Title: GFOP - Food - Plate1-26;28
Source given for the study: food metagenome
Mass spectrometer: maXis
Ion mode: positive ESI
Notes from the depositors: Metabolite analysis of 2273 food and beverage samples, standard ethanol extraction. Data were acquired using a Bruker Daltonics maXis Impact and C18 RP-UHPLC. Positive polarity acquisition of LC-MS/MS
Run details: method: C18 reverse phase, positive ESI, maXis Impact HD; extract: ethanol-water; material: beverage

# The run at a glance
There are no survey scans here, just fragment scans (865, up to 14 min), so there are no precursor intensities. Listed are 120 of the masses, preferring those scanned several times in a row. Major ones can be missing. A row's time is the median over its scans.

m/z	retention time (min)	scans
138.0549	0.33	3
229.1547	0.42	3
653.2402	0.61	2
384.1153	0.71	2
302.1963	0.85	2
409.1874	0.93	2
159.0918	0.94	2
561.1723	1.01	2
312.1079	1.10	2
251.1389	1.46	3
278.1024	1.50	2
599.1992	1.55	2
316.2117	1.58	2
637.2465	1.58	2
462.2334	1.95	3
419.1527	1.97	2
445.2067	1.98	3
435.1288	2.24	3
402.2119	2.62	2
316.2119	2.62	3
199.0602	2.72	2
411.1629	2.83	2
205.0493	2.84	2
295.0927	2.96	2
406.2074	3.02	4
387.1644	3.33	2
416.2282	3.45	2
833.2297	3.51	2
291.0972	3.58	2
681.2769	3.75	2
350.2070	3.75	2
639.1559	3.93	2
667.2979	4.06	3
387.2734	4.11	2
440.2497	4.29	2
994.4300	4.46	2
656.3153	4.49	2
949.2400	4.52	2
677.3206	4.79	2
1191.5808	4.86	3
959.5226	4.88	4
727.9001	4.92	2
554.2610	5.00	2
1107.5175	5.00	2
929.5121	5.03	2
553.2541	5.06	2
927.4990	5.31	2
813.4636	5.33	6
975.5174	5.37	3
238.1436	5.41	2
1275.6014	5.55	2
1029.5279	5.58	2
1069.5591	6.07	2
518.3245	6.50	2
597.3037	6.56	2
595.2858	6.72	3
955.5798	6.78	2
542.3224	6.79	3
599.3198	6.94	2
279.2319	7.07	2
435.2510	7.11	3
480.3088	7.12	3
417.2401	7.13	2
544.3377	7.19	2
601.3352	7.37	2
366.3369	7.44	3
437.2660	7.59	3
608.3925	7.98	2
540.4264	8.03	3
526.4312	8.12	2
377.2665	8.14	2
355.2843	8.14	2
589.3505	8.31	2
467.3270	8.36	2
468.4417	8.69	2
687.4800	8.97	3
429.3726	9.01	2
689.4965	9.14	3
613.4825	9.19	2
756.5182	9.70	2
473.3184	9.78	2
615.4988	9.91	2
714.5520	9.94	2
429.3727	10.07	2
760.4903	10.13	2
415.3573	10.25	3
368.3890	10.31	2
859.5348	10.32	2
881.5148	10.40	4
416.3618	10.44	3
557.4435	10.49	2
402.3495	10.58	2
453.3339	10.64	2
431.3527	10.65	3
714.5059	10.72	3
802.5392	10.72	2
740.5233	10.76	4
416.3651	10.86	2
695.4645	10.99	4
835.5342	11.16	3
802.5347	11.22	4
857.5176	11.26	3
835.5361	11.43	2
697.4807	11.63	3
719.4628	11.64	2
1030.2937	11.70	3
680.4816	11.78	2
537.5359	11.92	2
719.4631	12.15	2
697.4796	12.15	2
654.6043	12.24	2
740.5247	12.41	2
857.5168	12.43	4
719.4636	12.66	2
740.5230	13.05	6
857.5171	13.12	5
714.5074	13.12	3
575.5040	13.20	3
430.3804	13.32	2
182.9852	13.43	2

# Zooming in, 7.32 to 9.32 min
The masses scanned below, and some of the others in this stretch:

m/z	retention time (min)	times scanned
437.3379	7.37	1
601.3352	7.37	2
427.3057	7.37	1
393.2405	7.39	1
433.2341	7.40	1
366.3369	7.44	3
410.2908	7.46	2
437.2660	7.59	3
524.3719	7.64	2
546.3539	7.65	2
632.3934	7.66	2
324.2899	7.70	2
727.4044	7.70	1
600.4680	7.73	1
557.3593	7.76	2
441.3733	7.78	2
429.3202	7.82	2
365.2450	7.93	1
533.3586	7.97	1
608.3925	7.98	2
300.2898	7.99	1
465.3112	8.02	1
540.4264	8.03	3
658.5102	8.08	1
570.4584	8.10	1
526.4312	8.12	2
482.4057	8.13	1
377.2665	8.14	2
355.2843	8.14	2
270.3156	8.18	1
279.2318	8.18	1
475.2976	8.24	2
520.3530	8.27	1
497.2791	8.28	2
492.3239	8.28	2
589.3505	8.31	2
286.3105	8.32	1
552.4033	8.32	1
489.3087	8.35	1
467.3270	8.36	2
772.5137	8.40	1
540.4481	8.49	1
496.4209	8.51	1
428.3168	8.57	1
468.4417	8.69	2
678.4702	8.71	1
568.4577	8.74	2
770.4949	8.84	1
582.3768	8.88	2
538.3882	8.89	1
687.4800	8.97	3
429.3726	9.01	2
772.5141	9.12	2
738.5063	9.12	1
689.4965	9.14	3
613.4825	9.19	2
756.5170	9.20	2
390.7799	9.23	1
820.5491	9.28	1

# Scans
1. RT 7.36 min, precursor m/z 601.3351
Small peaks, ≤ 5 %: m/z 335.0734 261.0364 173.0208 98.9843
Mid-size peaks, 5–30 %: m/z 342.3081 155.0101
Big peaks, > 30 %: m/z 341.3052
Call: Probably LPI 18:0, C27H53O12P, as [M+H]+.
Annotated peaks: 155.0101: C3H8O5P+ | 341.3052: C21H41O3+

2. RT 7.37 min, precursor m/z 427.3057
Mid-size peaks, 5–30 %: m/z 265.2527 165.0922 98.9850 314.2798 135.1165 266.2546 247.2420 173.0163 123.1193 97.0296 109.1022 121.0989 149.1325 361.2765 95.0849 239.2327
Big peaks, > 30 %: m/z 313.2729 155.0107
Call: Best ion formula, uncertain: C24H43O6+. A better scan would help confirm this.
Annotated peaks: 95.0849: C7H11+ | 109.1022: C8H13+ | 135.1165: C10H15+ | 149.1325: C11H17+ | 247.2420: C18H31+ | 265.2527: C18H33O+ | 313.2729: C19H37O3+

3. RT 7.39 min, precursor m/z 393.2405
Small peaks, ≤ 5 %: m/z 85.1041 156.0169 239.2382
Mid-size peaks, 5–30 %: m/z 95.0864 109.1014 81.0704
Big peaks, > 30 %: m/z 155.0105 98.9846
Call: The ion is C19H38O6P+. Class: Glycerophospholipids.
Annotated peaks: 81.0704: C6H9+ | 95.0864: C7H11+ | 98.9846: H4O4P+ | 109.1014: C8H13+ | 155.0105: C3H8O5P+

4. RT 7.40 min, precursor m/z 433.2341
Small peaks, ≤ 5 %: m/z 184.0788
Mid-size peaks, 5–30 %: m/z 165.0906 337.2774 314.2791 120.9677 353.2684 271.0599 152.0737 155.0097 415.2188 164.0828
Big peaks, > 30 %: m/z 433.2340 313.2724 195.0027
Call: The ion is C19H39NaO7P+.

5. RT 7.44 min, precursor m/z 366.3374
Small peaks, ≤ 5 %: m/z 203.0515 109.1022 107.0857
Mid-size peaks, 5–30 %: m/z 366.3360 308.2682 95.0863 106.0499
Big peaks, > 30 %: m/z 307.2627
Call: C23H44NO2+; most likely C23H44NO2 as [M]+. No structure assigned.
Annotated peaks: 95.0863: C7H11+ | 307.2627: C20H35O2+ (loss of C3H9N) | 366.3360: C23H44NO2+ (precursor)

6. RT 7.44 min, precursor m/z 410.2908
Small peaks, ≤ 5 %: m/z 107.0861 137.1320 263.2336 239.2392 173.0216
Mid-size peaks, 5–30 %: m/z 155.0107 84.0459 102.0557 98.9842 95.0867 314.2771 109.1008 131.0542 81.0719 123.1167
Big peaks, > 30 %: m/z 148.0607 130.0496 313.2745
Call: C23H40NO5+; most likely C23H39NO5 as [M+H]+. No structure assigned. Class: Carboxylic acids and derivatives.
Annotated peaks: 102.0557: C4H8NO2+ | 107.0861: C8H11+ | 109.1008: C8H13+ | 123.1167: C9H15+ | 130.0496: C5H8NO3+ | 137.1320: C10H17+ | 148.0607: C5H10NO4+ | 313.2745: C19H37O3+ (loss of C4H3NO2)

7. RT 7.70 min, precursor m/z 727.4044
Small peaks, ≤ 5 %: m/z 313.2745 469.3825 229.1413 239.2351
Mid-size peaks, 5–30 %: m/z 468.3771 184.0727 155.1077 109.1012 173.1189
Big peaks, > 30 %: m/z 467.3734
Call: Probably PI 25:1;O, C34H63O14P, as [M+H]+.
Annotated peaks: 109.1012: C8H13+ | 155.1077: C9H15O2+ | 313.2745: C19H37O3+ | 467.3734: C28H51O5+

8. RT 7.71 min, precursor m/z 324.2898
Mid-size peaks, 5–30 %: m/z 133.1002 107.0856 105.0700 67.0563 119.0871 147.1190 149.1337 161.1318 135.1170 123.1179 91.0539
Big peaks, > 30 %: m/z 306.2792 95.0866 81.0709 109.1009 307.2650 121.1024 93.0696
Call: C20H38NO2+; most likely C20H37NO2 as [M+H]+. No structure assigned. A better scan would help confirm this.
Annotated peaks: 81.0709: C6H9+ | 91.0539: C7H7+ | 93.0696: C7H9+ | 105.0700: C8H9+ | 107.0856: C8H11+ | 109.1009: C8H13+ | 135.1170: C10H15+ | 161.1318: C12H17+ | 306.2792: C20H36NO+ (loss of H2O)

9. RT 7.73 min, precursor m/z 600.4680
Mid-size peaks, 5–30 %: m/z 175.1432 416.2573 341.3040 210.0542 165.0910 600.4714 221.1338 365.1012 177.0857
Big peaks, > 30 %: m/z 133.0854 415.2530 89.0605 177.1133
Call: Likely Polidocanol, CCCCCCCCCCCCOCCOCCOCCOCCOCCOCCOCCOCCOCCO or a close isomer (C30H62O10, [M+NH4]+). Class: Organooxygen compounds.
Annotated peaks: 89.0605: C4H9O2+ | 133.0854: C6H13O3+ | 165.0910: C10H13O2+ | 415.2530: C18H39O10+ | 600.4714: C30H66NO10+ (precursor)

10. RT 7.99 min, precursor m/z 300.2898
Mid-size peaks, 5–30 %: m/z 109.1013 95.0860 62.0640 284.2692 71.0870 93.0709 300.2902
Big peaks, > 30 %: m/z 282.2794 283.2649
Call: Tentatively Palmitoylethanolamide, CCCCCCCCCCCCCCCC(=O)NCCO or a related isomer (C18H37NO2, [M+H]+). A better scan would help confirm this.
Annotated peaks: 93.0709: C7H9+ | 95.0860: C7H11+ | 109.1013: C8H13+ | 282.2794: C18H36NO+ (loss of H2O) | 300.2902: C18H38NO2+ (precursor)

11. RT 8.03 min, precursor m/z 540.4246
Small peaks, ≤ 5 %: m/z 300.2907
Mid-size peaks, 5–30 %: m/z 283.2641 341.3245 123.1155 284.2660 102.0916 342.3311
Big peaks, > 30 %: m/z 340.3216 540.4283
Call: C31H58NO6+; most likely C31H57NO6 as [M+H]+. No structure assigned. Class: Fatty Acyls.
Chance of each structure for C31H57NO6 [M+H]+: CCCCCCCCCCCCCCCC(=O)OCCN1C(C)(C)CC(OC(=O)CCC(=O)O)CC1(C)C (in silico): 23% | other: 77%
Annotated peaks: 102.0916: C5H12NO+ | 283.2641: C18H35O2+ | 340.3216: C21H42NO2+ | 540.4283: C31H58NO6+ (precursor)

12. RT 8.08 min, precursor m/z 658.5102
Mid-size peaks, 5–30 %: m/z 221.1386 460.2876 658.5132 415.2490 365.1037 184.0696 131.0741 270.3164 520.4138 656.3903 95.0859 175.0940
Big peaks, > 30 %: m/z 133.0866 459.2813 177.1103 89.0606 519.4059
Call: C33H72NO11+; most likely C33H68O11 as [M+NH4]+. No structure assigned. A better scan would help confirm this.
Chance of each structure for C33H68O11 [M+NH4]+: CCCCCCCCCCCC(C)OCCOCCOCCOCCOCCOCCOCCOCCOCCOCCO: 11% | C13-Alcohol-10-ethoxylate, CCCCCCCCCCCCCOCCOCCOCCOCCOCCOCCOCCOCCOCCOCCO: 9% | other: 80%
Annotated peaks: 89.0606: C4H9O2+ | 95.0859: C7H11+ | 133.0866: C6H13O3+ | 221.1386: C10H21O5+ | 270.3164: C18H40N+ | 459.2813: C20H43O11+ | 658.5132: C33H72NO11+ (precursor)

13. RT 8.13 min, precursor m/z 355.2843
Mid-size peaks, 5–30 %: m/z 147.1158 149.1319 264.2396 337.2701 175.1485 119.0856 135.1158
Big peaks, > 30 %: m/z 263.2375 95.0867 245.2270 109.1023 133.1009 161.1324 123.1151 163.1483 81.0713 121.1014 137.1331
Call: C21H39O4+; most likely C21H38O4 as [M+H]+. No structure assigned.
Annotated peaks: 119.0856: C9H11+ | 121.1014: C9H13+ | 133.1009: C10H13+ | 137.1331: C10H17+ | 149.1319: C11H17+ | 161.1324: C12H17+ | 163.1483: C12H19+ | 175.1485: C13H19+ | 245.2270: C18H29+ | 263.2375: C18H31O+ (loss of C3H8O3)

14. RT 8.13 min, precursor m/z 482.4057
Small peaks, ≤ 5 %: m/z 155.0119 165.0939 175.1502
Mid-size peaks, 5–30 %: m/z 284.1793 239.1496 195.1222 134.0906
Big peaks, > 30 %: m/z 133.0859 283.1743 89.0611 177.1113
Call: C25H56NO7+; most likely C25H52O7 as [M+NH4]+. No structure assigned. Class: Organooxygen compounds. A better scan would help confirm this.
Chance of each structure for C25H52O7 [M+NH4]+: CCCCCCCCCCCCCOCCOCCOCCOCCOCCOCCO: 22% | CCCCCCCCCCCC(C)OCCOCCOCCOCCOCCOCCO (in silico): 6% | other: 72%
Annotated peaks: 195.1222: C8H19O5+ | 239.1496: C10H23O6+ | 283.1743: C12H27O7+

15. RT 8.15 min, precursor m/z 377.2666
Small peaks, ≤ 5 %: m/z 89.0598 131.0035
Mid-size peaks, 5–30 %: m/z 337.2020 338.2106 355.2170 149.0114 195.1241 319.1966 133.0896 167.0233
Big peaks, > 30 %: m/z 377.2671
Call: Appears at about the same time as scan 13, and together they fit one molecule, C21H38O4, as [M+H]+ there and [M+Na]+ here. The ion is then C21H38NaO4+.

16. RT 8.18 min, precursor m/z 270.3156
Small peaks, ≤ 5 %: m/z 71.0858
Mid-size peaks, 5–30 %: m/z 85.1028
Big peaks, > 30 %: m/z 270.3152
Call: The ion is C18H40N+.

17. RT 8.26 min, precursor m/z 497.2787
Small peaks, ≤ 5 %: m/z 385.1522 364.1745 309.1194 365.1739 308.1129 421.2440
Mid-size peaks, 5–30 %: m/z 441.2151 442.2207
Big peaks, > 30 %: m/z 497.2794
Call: [M+Na]+ of C28H43O4P; best candidate, uncertain: bis(2,4-ditert-butylphenyl) hydrogen phosphate, CC(C)(C)c1ccc(OP(=O)(O)Oc2ccc(C(C)(C)C)cc2C(C)(C)C)c(C(C)(C)C)c1. Class: Organic phosphoric acids and derivatives. This ion alone may not settle the call.
Annotated peaks: 441.2151: C24H35NaO4P+ (loss of C4H8) | 497.2794: C28H43NaO4P+ (precursor)

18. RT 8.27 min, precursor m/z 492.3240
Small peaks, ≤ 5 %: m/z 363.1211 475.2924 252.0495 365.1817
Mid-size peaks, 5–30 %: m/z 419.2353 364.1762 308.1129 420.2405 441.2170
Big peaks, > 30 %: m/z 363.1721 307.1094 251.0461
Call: Elutes with scan 17, and the two masses fit one molecule, C28H43O4P, as [M+Na]+ there and [M+NH4]+ here. [M+NH4]+ of C28H43O4P; best candidate, uncertain: bis(2,4-ditert-butylphenyl) hydrogen phosphate, CC(C)(C)c1ccc(OP(=O)(O)Oc2ccc(C(C)(C)C)cc2C(C)(C)C)c(C(C)(C)C)c1. Class: Organic phosphoric acids and derivatives.
Chance of each structure for C28H43O4P [M+NH4]+: bis(2,4-ditert-butylphenyl) hydrogen phosphate, CC(C)(C)c1ccc(OP(=O)(O)Oc2ccc(C(C)(C)C)cc2C(C)(C)C)c(C(C)(C)C)c1: 63% | bis(2,6-ditert-butylphenyl) hydrogen phosphate, CC(C)(C)c1cccc(C(C)(C)C)c1OP(=O)(O)Oc1c(C(C)(C)C)cccc1C(C)(C)C: 4% | bis(3,5-ditert-butylphenyl) hydrogen phosphate, CC(C)(C)c1cc(OP(=O)(O)Oc2cc(C(C)(C)C)cc(C(C)(C)C)c2)cc(C(C)(C)C)c1: 3% | other: 30%
Annotated peaks: 251.0461: C12H12O4P+ | 307.1094: C16H20O4P+ | 363.1721: C20H28O4P+ | 419.2353: C24H36O4P+ (loss of C4H11N)

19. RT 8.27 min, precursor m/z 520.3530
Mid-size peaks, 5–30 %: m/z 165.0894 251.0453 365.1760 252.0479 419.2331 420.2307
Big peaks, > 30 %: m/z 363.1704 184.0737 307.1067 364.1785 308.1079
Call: Best ion formula, uncertain: C30H51NO4P+.

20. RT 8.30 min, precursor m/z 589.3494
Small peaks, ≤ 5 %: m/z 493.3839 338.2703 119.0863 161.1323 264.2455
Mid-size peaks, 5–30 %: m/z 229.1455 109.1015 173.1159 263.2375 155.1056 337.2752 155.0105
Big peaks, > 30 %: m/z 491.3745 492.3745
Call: A weak lead: PA 27:3;O, C30H53O9P, [M+H]+.
Annotated peaks: 109.1015: C8H13+ | 119.0863: C9H11+ | 155.0105: C3H8O5P+ | 161.1323: C12H17+ | 263.2375: C18H31O+ | 337.2752: C21H37O3+ | 491.3745: C30H51O5+ (loss of H3PO4)

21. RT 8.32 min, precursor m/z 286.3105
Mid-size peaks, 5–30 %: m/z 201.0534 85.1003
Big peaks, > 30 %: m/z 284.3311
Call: The ion is C18H40NO+. A better scan would help confirm this. Some main peaks are unassigned, so the spectrum may be mixed.

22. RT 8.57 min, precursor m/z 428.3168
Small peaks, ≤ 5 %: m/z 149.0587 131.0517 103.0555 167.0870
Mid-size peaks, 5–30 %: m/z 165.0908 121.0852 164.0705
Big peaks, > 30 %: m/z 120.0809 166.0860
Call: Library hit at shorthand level: FA 18:2 amide of phenylalanine | C27H41NO3 | [M+H]+.
Annotated peaks: 120.0809: C8H10N+ | 166.0860: C9H12NO2+

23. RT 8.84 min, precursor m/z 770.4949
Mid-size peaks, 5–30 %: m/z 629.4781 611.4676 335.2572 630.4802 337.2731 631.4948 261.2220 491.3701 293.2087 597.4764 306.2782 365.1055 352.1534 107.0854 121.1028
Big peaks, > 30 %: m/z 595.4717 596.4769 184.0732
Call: Best ion formula, uncertain: C41H73NO10P+.
Annotated peaks: 107.0854: C8H11+ | 184.0732: C5H15NO4P+ | 261.2220: C18H29O+ | 306.2782: C20H36NO+ | 335.2572: C21H35O3+ | 337.2731: C21H37O3+ | 611.4676: C39H63O5+ | 629.4781: C39H65O6+ | 631.4948: C39H67O6+

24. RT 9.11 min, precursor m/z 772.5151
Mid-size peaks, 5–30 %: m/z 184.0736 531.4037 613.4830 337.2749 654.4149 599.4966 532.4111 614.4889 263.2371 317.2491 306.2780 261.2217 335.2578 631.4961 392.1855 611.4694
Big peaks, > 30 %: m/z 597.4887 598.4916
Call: Best ion formula, uncertain: C41H75NO10P+. Class: Glycerophospholipids.
Annotated peaks: 184.0736: C5H15NO4P+ | 261.2217: C18H29O+ | 263.2371: C18H31O+ | 306.2780: C20H36NO+ | 335.2578: C21H35O3+ | 337.2749: C21H37O3+ | 392.1855: C24H26NO4+ | 531.4037: C33H55O5+ | 532.4111: C29H59NO5P+ | 597.4887: C39H65O4+ | 611.4694: C39H63O5+ | 631.4961: C39H67O6+ | 654.4149: C35H61NO8P+

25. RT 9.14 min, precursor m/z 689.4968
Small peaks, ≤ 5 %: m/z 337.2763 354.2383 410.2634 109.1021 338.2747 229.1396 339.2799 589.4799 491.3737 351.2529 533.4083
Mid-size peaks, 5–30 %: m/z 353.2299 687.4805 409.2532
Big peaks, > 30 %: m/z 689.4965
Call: Best ion formula, uncertain: C39H70NaO8+.

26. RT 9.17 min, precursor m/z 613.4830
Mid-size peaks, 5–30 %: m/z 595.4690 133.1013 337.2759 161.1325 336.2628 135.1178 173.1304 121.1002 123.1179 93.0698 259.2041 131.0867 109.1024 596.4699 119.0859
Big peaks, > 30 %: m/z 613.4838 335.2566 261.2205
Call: The ion is C39H65O5+. A better scan would help confirm this.

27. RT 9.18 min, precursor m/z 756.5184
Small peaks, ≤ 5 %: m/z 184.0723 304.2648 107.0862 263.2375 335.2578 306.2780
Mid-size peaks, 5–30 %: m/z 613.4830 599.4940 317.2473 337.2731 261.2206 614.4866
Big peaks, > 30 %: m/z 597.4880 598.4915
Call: Best ion formula, uncertain: C41H75NO9P+.
Annotated peaks: 261.2206: C18H29O+ | 304.2648: C20H34NO+ | 317.2473: C21H33O2+ | 337.2731: C21H37O3+

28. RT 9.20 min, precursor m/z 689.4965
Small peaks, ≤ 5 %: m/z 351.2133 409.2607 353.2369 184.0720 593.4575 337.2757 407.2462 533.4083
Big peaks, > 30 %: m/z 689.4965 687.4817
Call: Best ion formula, uncertain: C39H70NaO8+.

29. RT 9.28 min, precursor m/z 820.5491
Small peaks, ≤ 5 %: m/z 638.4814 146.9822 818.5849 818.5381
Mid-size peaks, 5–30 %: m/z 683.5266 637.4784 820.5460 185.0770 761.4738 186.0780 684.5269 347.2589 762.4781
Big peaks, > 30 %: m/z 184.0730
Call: The ion is C44H80NNaO9P+.
Annotated peaks: 347.2589: C22H35O3+ | 683.5266: C43H71O6+ | 761.4738: C41H71NaO9P+ (loss of C3H9N) | 820.5460: C44H80NNaO9P+ (precursor)

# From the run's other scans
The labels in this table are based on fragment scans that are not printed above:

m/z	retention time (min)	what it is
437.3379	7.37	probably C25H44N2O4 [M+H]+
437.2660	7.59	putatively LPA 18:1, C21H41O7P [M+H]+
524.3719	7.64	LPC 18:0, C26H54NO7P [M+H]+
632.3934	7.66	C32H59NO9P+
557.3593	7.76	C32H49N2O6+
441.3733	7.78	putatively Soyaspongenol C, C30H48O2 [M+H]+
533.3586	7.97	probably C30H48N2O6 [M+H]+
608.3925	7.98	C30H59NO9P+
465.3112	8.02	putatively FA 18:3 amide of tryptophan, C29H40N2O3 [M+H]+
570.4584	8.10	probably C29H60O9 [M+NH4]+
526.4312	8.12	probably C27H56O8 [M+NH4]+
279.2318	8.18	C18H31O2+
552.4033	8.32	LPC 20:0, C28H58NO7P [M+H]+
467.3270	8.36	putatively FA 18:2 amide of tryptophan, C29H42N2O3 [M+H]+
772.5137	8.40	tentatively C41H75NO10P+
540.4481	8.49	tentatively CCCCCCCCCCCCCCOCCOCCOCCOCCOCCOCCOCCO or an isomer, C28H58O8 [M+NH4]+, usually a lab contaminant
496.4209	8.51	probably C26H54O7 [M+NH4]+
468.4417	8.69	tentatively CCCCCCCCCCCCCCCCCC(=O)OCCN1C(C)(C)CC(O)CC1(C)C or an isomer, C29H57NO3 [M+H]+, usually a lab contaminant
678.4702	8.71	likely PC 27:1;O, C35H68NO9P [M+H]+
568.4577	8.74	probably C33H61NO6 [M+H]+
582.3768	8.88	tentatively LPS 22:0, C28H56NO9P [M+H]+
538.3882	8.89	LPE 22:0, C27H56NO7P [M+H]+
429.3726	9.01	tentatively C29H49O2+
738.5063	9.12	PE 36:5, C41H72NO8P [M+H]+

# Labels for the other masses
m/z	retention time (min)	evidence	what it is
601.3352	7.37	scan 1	likely LPI 18:0, C27H53O12P [M+H]+
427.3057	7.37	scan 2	tentatively C24H43O6+
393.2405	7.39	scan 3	C19H38O6P+
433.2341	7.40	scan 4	probably C19H39NaO7P+
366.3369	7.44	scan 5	probably C23H44NO2 [M]+
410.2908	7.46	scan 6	probably C23H39NO5 [M+H]+
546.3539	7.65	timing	probably [M+Na]+ of the molecule that gives 524.3719 (LPC 18:0)
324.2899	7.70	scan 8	probably C20H37NO2 [M+H]+
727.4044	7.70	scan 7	likely PI 25:1;O, C34H63O14P [M+H]+
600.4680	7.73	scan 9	likely Polidocanol or an isomer, C30H62O10 [M+NH4]+, usually a lab contaminant
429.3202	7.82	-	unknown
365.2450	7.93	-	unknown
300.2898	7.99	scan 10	tentatively Palmitoylethanolamide or an isomer, C18H37NO2 [M+H]+
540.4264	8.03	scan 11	probably C31H57NO6 [M+H]+
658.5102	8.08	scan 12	probably C33H68O11 [M+NH4]+
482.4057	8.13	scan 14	probably C25H52O7 [M+NH4]+
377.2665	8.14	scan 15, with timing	probably [M+Na]+ of the molecule that gives 355.2843 (C21H38O4)
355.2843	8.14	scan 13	probably C21H38O4 [M+H]+
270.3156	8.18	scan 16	probably C18H40N+
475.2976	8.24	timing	probably [M+H]+ of the molecule that gives 492.3239 (C28H43O4P), usually a lab contaminant
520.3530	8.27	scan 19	tentatively C30H51NO4P+
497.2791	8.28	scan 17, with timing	probably [M+Na]+ of the molecule that gives 492.3239 (C28H43O4P), usually a lab contaminant
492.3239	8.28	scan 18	tentatively bis(2,4-ditert-butylphenyl) hydrogen phosphate, C28H43O4P [M+NH4]+, usually a lab contaminant
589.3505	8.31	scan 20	tentatively PA 27:3;O, C30H53O9P [M+H]+
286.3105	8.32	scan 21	probably C18H40NO+ (the spectrum may be mixed)
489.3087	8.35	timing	probably [M+Na]+ of the molecule that gives 467.3270 (putatively FA 18:2 amide of tryptophan)
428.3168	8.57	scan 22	putatively FA 18:2 amide of phenylalanine, C27H41NO3 [M+H]+
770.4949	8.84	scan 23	tentatively C41H73NO10P+
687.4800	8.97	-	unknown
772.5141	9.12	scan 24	tentatively C41H75NO10P+
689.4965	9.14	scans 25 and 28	tentatively C39H70NaO8+
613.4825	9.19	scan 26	probably C39H65O5+
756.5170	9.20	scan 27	tentatively C41H75NO9P+
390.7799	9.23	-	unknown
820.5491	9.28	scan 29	C44H80NNaO9P+

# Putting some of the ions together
- At 7.64 min, 2 masses probably come from one molecule, LPC 18:0 (C26H54NO7P): 524.3719 [M+H]+ and 546.3539 [M+Na]+.
- At 8.14 min, 2 masses probably come from one molecule, C21H38O4: 355.2843 [M+H]+ and 377.2665 [M+Na]+.
- At 8.28 min, 3 masses probably come from one molecule, tentatively bis(2,4-ditert-butylphenyl) hydrogen phosphate (C28H43O4P), usually a lab contaminant: 492.3239 [M+NH4]+, 475.2976 [M+H]+ and 497.2791 [M+Na]+.
- At 8.36 min, 2 masses probably come from one molecule, putatively FA 18:2 amide of tryptophan (C29H42N2O3): 467.3270 [M+H]+ and 489.3087 [M+Na]+.